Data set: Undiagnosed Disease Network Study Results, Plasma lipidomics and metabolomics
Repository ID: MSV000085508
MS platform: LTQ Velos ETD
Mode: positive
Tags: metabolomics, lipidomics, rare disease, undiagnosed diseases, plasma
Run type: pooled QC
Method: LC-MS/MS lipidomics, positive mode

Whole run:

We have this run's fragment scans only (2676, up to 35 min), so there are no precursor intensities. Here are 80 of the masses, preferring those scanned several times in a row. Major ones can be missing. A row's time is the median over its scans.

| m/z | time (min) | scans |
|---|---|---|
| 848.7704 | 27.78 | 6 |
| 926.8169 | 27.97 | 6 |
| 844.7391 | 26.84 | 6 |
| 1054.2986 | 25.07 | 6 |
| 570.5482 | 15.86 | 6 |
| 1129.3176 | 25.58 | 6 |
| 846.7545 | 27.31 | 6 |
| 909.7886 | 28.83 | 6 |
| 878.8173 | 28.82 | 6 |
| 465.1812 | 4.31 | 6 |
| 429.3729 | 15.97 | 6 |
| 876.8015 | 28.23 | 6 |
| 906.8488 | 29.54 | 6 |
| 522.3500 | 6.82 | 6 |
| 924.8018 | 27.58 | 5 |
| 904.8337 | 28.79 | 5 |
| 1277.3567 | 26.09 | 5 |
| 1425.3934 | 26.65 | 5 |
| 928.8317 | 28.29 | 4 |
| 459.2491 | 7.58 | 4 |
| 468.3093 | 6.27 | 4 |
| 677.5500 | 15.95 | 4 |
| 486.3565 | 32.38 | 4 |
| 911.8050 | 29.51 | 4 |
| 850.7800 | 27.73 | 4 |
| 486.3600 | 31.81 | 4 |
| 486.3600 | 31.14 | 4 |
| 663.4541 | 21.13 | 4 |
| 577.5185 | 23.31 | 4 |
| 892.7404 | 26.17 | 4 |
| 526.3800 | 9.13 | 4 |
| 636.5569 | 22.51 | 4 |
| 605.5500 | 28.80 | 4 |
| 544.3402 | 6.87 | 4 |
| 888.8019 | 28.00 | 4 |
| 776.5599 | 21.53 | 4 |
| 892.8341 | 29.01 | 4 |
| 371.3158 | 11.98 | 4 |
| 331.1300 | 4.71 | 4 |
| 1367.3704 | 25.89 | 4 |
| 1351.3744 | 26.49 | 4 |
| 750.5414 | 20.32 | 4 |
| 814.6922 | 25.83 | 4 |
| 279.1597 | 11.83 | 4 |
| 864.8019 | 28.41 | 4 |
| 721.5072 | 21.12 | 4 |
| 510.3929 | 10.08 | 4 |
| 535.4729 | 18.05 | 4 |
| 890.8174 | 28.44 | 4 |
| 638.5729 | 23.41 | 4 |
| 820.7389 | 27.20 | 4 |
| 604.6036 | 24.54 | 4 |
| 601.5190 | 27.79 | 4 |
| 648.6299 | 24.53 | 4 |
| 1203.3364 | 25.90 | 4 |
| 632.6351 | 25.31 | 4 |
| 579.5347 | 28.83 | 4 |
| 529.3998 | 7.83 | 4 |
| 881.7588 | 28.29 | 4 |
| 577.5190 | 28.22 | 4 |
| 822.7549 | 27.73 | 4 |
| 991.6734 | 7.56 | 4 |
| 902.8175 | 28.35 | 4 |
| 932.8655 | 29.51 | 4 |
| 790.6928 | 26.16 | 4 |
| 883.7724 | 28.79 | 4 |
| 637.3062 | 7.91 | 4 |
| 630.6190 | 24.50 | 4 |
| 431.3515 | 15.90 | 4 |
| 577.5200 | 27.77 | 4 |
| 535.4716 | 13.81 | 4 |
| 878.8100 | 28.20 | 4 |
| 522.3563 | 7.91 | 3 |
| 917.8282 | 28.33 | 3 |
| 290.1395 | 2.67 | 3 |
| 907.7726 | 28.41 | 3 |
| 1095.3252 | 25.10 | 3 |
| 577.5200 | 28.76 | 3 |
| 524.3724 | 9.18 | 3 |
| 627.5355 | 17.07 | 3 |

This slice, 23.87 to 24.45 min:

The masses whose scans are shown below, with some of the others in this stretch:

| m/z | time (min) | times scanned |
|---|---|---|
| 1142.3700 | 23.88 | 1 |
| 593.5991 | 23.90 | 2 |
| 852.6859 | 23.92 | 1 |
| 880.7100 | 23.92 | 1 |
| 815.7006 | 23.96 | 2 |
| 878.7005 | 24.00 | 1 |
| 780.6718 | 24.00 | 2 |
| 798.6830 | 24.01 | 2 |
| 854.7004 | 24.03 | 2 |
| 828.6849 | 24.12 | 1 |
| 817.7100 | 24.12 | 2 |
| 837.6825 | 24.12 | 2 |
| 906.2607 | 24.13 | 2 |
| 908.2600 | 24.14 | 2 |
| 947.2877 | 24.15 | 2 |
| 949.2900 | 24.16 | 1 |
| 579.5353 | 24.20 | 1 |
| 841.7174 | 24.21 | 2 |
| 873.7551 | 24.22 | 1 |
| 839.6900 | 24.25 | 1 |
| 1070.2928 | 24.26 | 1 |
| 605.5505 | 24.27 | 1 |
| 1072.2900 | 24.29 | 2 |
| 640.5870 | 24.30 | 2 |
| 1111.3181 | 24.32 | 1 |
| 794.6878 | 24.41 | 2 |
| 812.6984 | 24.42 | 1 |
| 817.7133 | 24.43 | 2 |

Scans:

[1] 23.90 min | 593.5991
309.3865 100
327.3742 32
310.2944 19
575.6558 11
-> The ion is C38H77N2O2+. A better scan would help confirm this. Some main peaks are unassigned, so the spectrum may be mixed.

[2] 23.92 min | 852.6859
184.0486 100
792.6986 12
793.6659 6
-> Ion formula probably C50H95NO7P+. A better scan would help confirm this.

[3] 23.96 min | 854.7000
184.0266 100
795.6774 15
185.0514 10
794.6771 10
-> Ion formula probably C50H97NO7P+. A better scan would help confirm this.

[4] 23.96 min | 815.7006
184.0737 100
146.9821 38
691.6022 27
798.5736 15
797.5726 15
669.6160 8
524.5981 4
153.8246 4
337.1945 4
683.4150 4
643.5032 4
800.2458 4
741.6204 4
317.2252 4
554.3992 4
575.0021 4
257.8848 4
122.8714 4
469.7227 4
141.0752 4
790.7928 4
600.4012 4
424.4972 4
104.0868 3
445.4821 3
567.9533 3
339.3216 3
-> [M+H]+ of SM 42:1;O2, C47H95N2O6P.
Annotated peaks:
m/z 184.0737 C5H15NO4P+
m/z 691.6022 C40H84O6P+ loss of C7H12N2

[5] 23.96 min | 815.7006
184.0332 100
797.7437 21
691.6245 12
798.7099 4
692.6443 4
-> Ion formula probably C47H96N2O6P+. A better scan would help confirm this. Some main peaks are unassigned, so the spectrum may be mixed.

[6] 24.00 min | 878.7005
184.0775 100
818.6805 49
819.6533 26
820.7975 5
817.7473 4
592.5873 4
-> Ion formula probably C52H97NO7P+.

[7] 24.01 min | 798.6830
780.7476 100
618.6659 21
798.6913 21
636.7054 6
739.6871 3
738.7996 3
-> Ion formula probably C47H92NO8+. A better scan would help confirm this. Some main peaks are unassigned, so the spectrum may be mixed.

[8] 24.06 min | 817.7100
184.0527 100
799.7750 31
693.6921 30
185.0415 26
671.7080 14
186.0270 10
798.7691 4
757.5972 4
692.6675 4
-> A weak lead: SM 42:1;O2, C47H95N2O6P, [M+H]+. What was isolated is the M+2 isotope of that ion.

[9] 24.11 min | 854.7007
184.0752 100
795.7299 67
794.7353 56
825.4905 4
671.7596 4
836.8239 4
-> Lipid: PC O-42:3 (C50H96NO7P, [M+H]+).
Annotated peaks:
m/z 184.0752 C12H10NO+

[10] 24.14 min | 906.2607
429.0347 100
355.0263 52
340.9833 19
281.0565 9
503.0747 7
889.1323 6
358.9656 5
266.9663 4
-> Reads as siloxane background ion. A better scan would help confirm this.

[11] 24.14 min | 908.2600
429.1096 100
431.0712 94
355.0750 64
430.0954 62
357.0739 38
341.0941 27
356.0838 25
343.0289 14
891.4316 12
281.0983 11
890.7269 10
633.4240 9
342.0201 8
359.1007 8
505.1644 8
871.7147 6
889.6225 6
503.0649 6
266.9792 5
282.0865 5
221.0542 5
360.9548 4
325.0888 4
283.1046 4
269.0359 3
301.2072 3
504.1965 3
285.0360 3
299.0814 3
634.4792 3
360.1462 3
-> Reads as siloxane background ion. A better scan would help confirm this.

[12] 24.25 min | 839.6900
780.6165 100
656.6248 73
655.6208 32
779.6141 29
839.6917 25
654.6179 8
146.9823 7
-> A weak lead: SM 42:1;O2, C47H95N2O6P, [M+Na]+. What was isolated is the M+2 isotope of that ion.

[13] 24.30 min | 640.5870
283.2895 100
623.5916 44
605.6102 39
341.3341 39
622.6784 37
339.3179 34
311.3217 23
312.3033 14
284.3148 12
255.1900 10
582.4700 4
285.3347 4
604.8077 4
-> Ion formula probably C39H78NO5+. A better scan would help confirm this. Some main peaks are unassigned, so the spectrum may be mixed.

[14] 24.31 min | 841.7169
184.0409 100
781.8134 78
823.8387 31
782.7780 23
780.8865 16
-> The ion is C49H98N2O6P+. A better scan would help confirm this. Some main peaks are unassigned, so the spectrum may be mixed.

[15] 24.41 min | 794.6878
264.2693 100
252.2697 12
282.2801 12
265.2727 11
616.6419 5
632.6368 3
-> Ion C48H92NO7+, likely [M+H-H2O]+ of C48H93NO8; structure open.
Annotated peaks:
m/z 252.2697 C17H34N+
m/z 264.2693 C18H34N+
m/z 282.2801 C18H36NO+
m/z 616.6419 C42H82NO+ loss of C6H10O6

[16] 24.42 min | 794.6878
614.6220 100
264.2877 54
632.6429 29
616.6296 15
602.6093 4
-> Probably HexCer 42:1;O2, C48H93NO8, as [M+H-H2O]+. A better scan would help confirm this.
Annotated peaks:
m/z 614.6220 C42H80NO+ loss of C6H12O6

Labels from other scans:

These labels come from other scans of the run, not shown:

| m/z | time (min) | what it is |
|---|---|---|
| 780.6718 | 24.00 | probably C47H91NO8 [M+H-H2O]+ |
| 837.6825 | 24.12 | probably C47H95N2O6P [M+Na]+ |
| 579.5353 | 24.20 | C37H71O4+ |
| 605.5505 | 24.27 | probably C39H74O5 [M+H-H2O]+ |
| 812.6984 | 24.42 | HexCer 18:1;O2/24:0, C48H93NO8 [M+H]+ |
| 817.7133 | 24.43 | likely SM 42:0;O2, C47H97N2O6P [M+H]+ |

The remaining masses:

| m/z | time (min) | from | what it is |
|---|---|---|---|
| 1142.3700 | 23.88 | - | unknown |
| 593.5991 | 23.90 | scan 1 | probably C38H77N2O2+ (the spectrum may be mixed) |
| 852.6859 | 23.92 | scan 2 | tentatively C50H95NO7P+ |
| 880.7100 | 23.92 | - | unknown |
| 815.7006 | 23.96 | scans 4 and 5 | SM 42:1;O2, C47H95N2O6P [M+H]+ |
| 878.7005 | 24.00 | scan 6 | tentatively C52H97NO7P+ |
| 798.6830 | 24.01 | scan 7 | tentatively C47H92NO8+ (the spectrum may be mixed) |
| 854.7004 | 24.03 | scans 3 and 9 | PC O-42:3, C50H96NO7P [M+H]+ |
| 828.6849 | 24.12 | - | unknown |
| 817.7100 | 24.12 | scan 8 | perhaps an isotope peak of C47H96N2O6P+ |
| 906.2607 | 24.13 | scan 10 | probably a siloxane background ion |
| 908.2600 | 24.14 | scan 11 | probably a siloxane background ion |
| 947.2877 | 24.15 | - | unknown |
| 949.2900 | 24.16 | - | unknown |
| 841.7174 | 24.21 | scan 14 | probably C49H98N2O6P+ (the spectrum may be mixed) |
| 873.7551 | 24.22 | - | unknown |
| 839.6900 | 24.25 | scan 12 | perhaps an isotope peak of C47H95N2NaO6P+ |
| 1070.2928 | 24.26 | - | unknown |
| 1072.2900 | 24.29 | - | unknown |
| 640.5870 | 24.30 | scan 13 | tentatively C39H78NO5+ (the spectrum may be mixed) |
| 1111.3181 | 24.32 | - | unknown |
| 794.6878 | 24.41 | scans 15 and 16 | likely HexCer 42:1;O2, C48H93NO8 [M+H-H2O]+ |